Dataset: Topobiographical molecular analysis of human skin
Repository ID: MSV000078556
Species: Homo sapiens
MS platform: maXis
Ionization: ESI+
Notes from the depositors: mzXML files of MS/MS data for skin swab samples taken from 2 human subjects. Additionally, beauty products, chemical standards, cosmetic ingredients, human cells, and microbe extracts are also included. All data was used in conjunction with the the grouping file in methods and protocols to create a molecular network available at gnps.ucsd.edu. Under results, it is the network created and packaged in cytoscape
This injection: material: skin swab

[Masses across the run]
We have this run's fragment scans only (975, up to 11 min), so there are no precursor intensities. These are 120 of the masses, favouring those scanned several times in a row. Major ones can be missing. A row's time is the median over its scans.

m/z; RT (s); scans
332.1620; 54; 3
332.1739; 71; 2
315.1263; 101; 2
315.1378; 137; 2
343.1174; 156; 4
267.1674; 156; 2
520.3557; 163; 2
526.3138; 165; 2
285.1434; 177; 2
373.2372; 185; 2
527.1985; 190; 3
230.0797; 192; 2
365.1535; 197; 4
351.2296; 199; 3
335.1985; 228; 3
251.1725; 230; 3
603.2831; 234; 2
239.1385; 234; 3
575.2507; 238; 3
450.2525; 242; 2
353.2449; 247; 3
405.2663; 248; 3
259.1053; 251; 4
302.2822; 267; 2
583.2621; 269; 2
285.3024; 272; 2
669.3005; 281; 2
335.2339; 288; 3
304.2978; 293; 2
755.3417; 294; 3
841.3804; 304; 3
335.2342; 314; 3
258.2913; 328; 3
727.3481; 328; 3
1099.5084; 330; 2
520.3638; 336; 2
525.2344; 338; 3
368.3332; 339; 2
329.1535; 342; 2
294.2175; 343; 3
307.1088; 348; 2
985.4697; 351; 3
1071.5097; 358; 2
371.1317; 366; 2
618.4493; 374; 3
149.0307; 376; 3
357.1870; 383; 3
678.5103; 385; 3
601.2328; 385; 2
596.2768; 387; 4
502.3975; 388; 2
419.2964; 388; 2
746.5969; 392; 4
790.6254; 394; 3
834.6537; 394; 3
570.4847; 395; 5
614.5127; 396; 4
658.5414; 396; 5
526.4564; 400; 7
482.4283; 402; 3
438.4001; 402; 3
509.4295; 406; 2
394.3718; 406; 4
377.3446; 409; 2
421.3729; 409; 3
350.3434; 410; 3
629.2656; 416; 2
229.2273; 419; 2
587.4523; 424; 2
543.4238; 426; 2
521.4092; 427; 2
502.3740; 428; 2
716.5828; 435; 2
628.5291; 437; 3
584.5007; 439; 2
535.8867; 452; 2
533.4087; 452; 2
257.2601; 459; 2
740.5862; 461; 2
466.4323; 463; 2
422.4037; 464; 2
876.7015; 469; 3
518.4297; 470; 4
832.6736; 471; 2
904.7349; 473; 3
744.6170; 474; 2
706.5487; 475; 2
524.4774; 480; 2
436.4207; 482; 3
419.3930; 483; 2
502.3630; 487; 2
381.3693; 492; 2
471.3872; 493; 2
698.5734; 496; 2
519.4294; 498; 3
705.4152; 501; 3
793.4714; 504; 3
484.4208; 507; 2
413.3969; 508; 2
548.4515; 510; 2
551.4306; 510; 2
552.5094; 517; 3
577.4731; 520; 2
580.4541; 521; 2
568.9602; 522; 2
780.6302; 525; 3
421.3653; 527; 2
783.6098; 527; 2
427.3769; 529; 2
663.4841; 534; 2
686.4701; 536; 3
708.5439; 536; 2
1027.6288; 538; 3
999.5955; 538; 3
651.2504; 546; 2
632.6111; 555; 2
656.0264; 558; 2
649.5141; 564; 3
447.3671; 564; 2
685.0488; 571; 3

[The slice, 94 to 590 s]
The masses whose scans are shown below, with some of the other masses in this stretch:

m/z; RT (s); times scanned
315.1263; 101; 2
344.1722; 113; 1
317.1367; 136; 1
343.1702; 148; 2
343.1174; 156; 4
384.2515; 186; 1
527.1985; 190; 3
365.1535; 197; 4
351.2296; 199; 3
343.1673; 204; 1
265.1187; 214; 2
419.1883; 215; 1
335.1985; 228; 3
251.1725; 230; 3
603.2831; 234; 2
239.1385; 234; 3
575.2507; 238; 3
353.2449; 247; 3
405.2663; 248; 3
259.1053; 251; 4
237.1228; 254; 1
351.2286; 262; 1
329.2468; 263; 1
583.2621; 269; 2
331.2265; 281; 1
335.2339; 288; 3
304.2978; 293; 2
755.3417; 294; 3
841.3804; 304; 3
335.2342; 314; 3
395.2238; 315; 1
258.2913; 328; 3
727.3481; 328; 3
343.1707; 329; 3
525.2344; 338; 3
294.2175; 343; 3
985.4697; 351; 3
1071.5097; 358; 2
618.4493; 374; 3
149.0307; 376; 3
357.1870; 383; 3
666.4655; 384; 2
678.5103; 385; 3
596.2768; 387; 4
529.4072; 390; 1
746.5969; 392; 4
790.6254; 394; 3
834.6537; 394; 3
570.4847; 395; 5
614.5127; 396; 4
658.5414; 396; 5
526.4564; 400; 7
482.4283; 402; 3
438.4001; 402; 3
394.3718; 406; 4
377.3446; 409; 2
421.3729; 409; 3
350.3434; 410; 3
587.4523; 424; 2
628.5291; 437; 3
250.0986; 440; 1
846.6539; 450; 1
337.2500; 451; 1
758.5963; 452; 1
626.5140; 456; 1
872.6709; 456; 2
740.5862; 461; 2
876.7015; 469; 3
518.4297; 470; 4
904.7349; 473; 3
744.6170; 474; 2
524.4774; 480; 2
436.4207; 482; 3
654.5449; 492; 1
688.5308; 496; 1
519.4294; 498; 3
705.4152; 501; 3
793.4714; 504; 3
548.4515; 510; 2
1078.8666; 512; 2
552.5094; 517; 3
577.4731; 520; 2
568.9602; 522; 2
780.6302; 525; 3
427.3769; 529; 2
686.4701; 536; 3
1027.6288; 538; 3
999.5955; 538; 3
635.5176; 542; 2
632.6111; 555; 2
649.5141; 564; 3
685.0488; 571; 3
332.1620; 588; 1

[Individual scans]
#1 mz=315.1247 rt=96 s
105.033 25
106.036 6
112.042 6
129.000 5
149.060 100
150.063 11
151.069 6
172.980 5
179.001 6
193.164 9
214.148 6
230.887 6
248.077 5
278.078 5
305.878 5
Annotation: Likely Diethylene glycol dibenzoate, O=C(OCCOCCOC(=O)c1ccccc1)c1ccccc1 (C18H18O5, [M+H]+).
Candidates for C18H18O5 [M+H]+, with the chance of each:
Diethylene glycol dibenzoate, O=C(OCCOCCOC(=O)c1ccccc1)c1ccccc1: 86%
none of these: 14%
Assigned peaks:
149.060: C9H9O2+ loss of C9H10O3
105.033: C7H5O+ benzoyl

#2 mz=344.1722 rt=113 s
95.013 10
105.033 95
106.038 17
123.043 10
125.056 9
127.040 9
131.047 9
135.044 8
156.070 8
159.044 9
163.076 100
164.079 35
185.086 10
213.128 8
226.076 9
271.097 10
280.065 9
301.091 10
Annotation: Ion formula probably C16H26NO7+.
Assigned peaks:
213.128: C15H17O+
163.076: C10H11O2+ loss of C6H15NO5
159.044: C10H7O2+
135.044: C8H7O2+
131.047: C9H7O+
123.043: C7H7O2+
105.033: C7H5O+
95.013: C5H3O2+

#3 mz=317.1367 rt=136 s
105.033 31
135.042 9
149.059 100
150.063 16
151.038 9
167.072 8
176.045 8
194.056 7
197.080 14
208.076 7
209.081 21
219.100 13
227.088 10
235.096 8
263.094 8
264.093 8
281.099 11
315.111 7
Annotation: Ion C18H21O5+, likely [M+H]+ of C18H20O5; structure open. A better scan would help confirm this.
Assigned peaks:
235.096: C13H15O4+ loss of C5H6O
227.088: C11H15O5+ loss of C7H6
219.100: C13H15O3+ loss of C5H6O2
209.081: C11H13O4+ loss of C7H8O
197.080: C10H13O4+ loss of C8H8O
151.038: C8H7O3+ loss of C10H14O2
149.059: C9H9O2+ loss of C9H12O3
135.042: C8H7O2+ loss of C10H14O3
105.033: C7H5O+

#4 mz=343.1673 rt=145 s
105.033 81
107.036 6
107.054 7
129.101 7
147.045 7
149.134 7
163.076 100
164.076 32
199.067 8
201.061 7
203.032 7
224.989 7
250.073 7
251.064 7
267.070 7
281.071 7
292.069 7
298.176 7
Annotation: Ion formula probably C19H23N2O4+.
Assigned peaks:
203.032: C11H7O4+ loss of C8H16N2
163.076: C10H11O2+ loss of C9H12N2O2
147.045: C9H7O2+ loss of C10H16N2O2
129.101: C6H13N2O+
105.033: C7H5O+

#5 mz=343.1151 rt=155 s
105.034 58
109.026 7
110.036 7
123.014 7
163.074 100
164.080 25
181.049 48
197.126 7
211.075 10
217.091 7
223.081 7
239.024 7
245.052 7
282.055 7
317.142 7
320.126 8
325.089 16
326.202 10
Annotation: Ion formula probably C19H19O6+. A better scan would help confirm this.
Assigned peaks:
211.075: C14H11O2+ loss of C5H8O4
181.049: C9H9O4+ loss of C10H10O2
163.074: C10H11O2+ loss of C9H8O4
105.034: C7H5O+

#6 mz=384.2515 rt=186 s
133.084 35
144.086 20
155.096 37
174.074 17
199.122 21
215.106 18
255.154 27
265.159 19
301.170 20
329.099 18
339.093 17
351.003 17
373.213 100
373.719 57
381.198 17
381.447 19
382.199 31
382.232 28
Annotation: Ion formula probably C22H35NNaO3+. Another ion of the same compound would help confirm this.

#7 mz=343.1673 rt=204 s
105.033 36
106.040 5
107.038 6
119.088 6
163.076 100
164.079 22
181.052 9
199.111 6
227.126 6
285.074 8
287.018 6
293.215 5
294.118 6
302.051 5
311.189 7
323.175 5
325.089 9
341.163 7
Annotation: Ion formula probably C19H23N2O4+.
Assigned peaks:
227.126: C12H19O4+ loss of C7H4N2
199.111: C14H15O+ loss of C5H8N2O3
163.076: C10H11O2+ loss of C9H12N2O2
105.033: C7H5O+

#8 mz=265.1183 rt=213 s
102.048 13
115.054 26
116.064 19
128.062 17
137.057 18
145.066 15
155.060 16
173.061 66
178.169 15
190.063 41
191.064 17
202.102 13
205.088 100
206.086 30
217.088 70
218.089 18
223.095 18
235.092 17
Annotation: Composition C13H17N2O4+; not identified further. A better scan would help confirm this.

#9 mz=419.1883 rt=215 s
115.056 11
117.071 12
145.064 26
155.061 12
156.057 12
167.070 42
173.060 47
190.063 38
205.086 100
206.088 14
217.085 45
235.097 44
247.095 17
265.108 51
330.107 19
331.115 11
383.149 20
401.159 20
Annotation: Reads as metal adduct ion.

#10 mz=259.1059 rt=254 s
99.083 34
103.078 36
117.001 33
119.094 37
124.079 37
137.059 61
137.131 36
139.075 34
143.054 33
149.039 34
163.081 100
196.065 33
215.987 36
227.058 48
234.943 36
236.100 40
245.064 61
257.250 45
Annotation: Ion formula probably C12H16N2NaO3+. Another ion of the same compound would help confirm this.

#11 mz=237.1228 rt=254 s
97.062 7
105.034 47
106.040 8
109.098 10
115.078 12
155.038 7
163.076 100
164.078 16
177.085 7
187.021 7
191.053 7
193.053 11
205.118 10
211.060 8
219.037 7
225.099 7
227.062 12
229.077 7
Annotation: Ion formula probably C12H17N2O3+.
Assigned peaks:
163.076: C10H11O2+ loss of C2H6N2O
105.034: C7H5O+ loss of C5H12N2O2

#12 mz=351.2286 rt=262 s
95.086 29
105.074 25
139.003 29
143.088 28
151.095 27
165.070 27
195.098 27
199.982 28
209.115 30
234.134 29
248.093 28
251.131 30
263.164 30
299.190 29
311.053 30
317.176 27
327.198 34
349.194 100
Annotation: Ion formula probably C22H32NaO2+. Another ion of the same compound would help confirm this.

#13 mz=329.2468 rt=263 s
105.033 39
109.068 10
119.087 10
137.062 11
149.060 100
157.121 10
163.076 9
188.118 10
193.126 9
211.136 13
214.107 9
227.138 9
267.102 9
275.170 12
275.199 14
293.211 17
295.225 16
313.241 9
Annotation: Ion formula probably C22H33O2+.
Assigned peaks:
275.199: C18H27O2+ loss of C4H6
163.076: C10H11O2+ loss of C12H22
157.121: C9H17O2+ loss of C13H16
149.060: C9H9O2+ loss of C13H24
119.087: C9H11+
105.033: C7H5O+

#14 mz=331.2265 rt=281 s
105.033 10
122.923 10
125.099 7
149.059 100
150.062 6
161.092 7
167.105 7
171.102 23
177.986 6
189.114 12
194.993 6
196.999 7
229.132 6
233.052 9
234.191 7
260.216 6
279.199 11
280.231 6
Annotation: Ion formula probably C21H31O3+.
Assigned peaks:
171.102: C9H15O3+ loss of C12H16
167.105: C10H15O2+ loss of C11H16O
149.059: C9H9O2+ loss of C12H22O
105.033: C7H5O+

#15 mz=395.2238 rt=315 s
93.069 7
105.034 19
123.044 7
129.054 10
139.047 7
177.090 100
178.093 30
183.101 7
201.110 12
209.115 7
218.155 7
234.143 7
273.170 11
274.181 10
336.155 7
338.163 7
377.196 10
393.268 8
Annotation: Ion formula probably C25H31O4+. A better scan would help confirm this.
Assigned peaks:
209.115: C12H17O3+ loss of C13H14O
201.110: C10H17O4+ loss of C15H14
183.101: C10H15O3+
177.090: C11H13O2+
129.054: C6H9O3+
123.044: C7H7O2+
105.034: C7H5O+
93.069: C7H9+

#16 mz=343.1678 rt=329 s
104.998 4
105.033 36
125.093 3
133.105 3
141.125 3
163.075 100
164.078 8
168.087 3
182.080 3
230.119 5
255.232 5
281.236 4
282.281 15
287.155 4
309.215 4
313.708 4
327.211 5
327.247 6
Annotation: Ion formula probably C19H23N2O4+. A better scan would help confirm this.
Assigned peaks:
163.075: C10H11O2+ loss of C9H12N2O2
105.033: C7H5O+

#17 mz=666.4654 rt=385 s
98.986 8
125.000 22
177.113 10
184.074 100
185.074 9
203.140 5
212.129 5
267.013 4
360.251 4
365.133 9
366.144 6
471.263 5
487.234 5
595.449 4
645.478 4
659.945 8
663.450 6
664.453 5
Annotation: Ion formula probably C34H69NO9P+. A better scan would help confirm this.
Assigned peaks:
360.251: C22H34NO3+
212.129: C11H18NO3+
203.140: C14H19O+
125.000: C2H6O4P+

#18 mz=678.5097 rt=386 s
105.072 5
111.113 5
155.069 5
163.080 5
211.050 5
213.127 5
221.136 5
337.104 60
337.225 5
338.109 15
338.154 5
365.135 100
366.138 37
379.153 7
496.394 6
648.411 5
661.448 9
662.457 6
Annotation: Ion formula probably C36H73NO8P+. A better scan would help confirm this.
Assigned peaks:
496.394: C29H54NO5+
213.127: C15H17O+
211.050: C10H12O3P+
155.069: C8H11O3+

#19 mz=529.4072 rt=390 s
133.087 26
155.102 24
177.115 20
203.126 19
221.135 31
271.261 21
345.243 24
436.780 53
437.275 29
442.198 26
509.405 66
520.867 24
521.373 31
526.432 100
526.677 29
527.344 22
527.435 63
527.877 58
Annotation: Ion formula probably C30H57O7+. Another ion of the same compound would help confirm this. Much of the strong signal is not assigned to this ion.

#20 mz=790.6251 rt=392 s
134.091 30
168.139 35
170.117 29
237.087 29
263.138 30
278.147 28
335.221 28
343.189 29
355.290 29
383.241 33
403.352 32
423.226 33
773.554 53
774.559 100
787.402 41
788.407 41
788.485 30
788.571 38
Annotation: Ion formula probably C44H89NO8P+. A better scan would help confirm this.

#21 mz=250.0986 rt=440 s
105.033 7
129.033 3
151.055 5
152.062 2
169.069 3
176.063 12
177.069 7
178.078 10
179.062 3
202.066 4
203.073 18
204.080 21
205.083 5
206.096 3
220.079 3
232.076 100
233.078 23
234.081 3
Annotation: Reads as metal adduct ion.

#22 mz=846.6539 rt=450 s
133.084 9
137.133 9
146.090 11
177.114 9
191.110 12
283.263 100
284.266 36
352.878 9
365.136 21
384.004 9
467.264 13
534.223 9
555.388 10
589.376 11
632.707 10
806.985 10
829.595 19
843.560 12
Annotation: Ion formula probably C43H92NO14+. A better scan would help confirm this.
Candidates for C43H88O14 [M+NH4]+, with the chance of each:
CCCCOC(C)COC(C)COC(C)COC(C)COC(C)COC(C)COC(C)COC(C)COC(C)COC(C)COC(C)COC(C)COC(C)CO: 14%
CCCCOCC(C)OCC(C)OCC(C)OCC(C)OCC(C)OCC(C)OCC(C)OCC(C)OCC(C)OCC(C)OCC(C)OCC(C)OCC(C)O (in silico): 5%
none of these: 81%
Assigned peaks:
589.376: C27H57O13+
283.263: C18H35O2+
137.133: C10H17+
133.084: C6H13O3+

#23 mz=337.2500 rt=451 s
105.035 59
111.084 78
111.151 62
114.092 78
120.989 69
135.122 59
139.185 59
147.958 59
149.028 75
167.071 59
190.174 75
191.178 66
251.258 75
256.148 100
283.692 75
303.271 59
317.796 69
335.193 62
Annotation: Composition C22H34NaO+; not identified further. Another ion of the same compound would help confirm this.

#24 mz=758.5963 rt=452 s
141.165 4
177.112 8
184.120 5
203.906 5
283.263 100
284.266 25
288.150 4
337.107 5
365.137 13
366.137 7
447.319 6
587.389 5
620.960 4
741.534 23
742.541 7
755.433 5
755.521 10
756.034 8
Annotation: Tentatively the lipid PE 38:0 (C43H86NO8P, [M+H-H2O]+). A better scan would help confirm this.
Assigned peaks:
447.319: C24H48O5P+
283.263: C18H35O2+
141.165: C10H21+

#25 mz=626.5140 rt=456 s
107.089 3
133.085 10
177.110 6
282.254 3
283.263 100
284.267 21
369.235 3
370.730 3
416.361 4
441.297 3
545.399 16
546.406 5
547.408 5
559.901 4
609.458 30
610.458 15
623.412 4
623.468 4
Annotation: Ion formula probably C33H72NO9+.
Candidates for C33H68O9 [M+NH4]+, with the chance of each:
CCCCCCCCCCCCCCCCCOCCOCCOCCOCCOCCOCCOCCOCCO: 25%
CCCCCCCCCCCCCCCCOCCOCCOCCOCCOCCOCCOCCOCCOC: 3%
none of these: 72%
Assigned peaks:
283.263: C18H35O2+

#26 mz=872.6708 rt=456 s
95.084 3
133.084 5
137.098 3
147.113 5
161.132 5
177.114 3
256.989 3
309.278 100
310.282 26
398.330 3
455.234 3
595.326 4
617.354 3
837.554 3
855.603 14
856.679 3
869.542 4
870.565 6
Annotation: Ion formula probably C49H95NO9P+. Another ion of the same compound would help confirm this.
Assigned peaks:
309.278: C20H37O2+
161.132: C12H17+

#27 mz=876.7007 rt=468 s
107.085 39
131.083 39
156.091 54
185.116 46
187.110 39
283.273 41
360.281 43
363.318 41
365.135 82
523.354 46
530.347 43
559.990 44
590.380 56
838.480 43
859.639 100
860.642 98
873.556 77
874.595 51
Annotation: Ion formula probably C56H94NO6+. A better scan would help confirm this.

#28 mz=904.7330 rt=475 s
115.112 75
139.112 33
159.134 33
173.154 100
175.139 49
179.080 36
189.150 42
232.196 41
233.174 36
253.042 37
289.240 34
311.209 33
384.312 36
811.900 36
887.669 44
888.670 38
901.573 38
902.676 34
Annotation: Ion formula probably C58H98NO6+. A better scan would help confirm this.
Assigned peaks:
384.312: C22H42NO4+
233.174: C12H25O4+
173.154: C10H21O2+
139.112: C9H15O+
115.112: C7H15O+

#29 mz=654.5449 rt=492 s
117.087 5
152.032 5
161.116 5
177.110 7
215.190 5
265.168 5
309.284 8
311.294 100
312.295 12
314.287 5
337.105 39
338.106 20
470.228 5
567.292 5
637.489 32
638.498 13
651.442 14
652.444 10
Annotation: Ion formula probably C42H72NO4+. Another ion of the same compound would help confirm this.

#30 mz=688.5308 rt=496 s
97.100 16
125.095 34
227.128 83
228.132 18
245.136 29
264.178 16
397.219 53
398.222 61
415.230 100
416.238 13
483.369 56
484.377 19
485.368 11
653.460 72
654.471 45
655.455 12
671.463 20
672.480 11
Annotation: Ion formula probably C38H74NO9+. Much of the strong signal is not assigned to this ion.

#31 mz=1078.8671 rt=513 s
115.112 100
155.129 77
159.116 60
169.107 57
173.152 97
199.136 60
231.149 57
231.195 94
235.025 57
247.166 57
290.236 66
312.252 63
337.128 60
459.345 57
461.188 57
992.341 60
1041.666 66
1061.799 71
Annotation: Ion formula probably C71H116NO6+. A better scan would help confirm this.
Assigned peaks:
459.345: C29H47O4+
312.252: C18H34NO3+
247.166: C16H23O2+
231.195: C13H27O3+
173.152: C10H21O2+
159.116: C12H15+
115.112: C7H15O+

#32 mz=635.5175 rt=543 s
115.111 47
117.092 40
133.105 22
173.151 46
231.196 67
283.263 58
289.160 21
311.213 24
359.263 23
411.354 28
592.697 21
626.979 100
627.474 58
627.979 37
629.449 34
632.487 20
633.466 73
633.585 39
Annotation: Ion formula probably C39H71O6+. A better scan would help confirm this.

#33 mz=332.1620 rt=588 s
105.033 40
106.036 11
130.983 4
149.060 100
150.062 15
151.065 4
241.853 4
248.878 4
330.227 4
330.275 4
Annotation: Ion C16H27ClNO4+, likely [M+NH4]+ of C16H23ClO4; structure open. A better scan would help confirm this.
Candidates for C16H23ClO4 [M+NH4]+, with the chance of each:
O=C(OCCOCCOCCCCCCl)c1ccccc1 (in silico): 17%
none of these: 83%
Assigned peaks:
149.060: C9H9O2+
105.033: C7H5O+

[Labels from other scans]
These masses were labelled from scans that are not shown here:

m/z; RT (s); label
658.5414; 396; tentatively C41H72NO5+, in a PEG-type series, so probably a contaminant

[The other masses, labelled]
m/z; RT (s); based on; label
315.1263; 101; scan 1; likely Diethylene glycol dibenzoate, C18H18O5 [M+H]+, usually a lab contaminant
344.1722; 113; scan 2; tentatively C16H26NO7+
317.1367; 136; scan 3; probably C18H20O5 [M+H]+
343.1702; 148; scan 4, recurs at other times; tentatively C19H23N2O4+ (perhaps background, or a peak's tail)
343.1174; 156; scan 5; tentatively C19H19O6+
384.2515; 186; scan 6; tentatively C22H35NNaO3+
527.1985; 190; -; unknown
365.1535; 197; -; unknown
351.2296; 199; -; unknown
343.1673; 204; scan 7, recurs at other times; tentatively C19H23N2O4+ (perhaps background, or a peak's tail)
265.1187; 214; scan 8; probably C13H17N2O4+
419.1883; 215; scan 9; probably a metal adduct ion
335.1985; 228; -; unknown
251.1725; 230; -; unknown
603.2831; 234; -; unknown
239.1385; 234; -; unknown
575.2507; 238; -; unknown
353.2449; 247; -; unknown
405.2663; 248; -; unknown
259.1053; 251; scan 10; tentatively C12H16N2NaO3+
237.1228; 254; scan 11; tentatively C12H17N2O3+
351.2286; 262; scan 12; tentatively C22H32NaO2+
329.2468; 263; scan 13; tentatively C22H33O2+
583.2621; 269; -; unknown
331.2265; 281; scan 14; tentatively C21H31O3+
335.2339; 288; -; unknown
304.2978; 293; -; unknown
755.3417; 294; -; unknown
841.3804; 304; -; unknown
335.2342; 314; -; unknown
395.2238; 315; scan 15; tentatively C25H31O4+
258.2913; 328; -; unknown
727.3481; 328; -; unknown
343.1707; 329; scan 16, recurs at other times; tentatively C19H23N2O4+ (perhaps background, or a peak's tail)
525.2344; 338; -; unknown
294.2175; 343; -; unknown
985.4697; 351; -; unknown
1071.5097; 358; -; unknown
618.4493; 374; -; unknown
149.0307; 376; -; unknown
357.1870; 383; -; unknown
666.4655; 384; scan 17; tentatively C34H69NO9P+
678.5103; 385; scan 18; tentatively C36H73NO8P+, in a PEG-type series, so probably a contaminant
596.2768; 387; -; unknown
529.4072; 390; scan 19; tentatively C30H57O7+ (the spectrum may be mixed)
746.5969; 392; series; probably an ethoxylated polymer, in a series with steps of C2H4O
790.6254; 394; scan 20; tentatively C44H89NO8P+, in a PEG-type series, so probably a contaminant
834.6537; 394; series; probably an ethoxylated polymer, in a series with steps of C2H4O
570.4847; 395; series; probably an ethoxylated polymer, in a series with steps of C2H4O
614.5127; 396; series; probably an ethoxylated polymer, in a series with steps of C2H4O
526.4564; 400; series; probably an ethoxylated polymer, in a series with steps of C2H4O
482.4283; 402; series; probably an ethoxylated polymer, in a series with steps of C2H4O
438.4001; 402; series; probably an ethoxylated polymer, in a series with steps of C2H4O
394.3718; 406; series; probably an ethoxylated polymer, in a series with steps of C2H4O
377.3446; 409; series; probably an ethoxylated polymer, in a series with steps of C2H4O
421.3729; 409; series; probably an ethoxylated polymer, in a series with steps of C2H4O
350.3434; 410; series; probably an ethoxylated polymer, in a series with steps of C2H4O
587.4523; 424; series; probably an ethoxylated polymer, in a series with steps of C2H4O
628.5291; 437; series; probably an ethoxylated polymer, in a series with steps of C2H4O
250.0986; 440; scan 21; probably a metal adduct ion
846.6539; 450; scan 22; tentatively C43H92NO14+
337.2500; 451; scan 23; probably C22H34NaO+
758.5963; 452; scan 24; tentatively PE 38:0, C43H86NO8P [M+H-H2O]+
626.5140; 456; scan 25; tentatively C33H72NO9+
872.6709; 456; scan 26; tentatively C49H95NO9P+, in a PEG-type series, so probably a contaminant
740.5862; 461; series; probably an ethoxylated polymer, in a series with steps of C2H4O
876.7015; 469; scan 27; tentatively C56H94NO6+, in a PEG-type series, so probably a contaminant
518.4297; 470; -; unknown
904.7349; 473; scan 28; tentatively C58H98NO6+
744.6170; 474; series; probably an ethoxylated polymer, in a series with steps of C2H4O
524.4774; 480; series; probably an ethoxylated polymer, in a series with steps of C2H4O
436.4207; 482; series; probably an ethoxylated polymer, in a series with steps of C2H4O
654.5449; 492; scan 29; tentatively C42H72NO4+
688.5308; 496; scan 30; tentatively C38H74NO9+ (the spectrum may be mixed)
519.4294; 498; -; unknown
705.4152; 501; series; probably an ethoxylated polymer, in a series with steps of C2H4O
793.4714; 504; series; probably an ethoxylated polymer, in a series with steps of C2H4O
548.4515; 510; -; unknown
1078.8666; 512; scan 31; tentatively C71H116NO6+
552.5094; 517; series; probably an ethoxylated polymer, in a series with steps of C2H4O
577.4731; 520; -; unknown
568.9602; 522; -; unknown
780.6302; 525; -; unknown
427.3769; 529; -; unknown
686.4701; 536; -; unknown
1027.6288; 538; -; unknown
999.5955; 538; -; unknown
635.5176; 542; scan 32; tentatively C39H71O6+
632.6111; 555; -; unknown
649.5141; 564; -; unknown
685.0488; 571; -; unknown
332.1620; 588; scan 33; probably C16H23ClO4 [M+NH4]+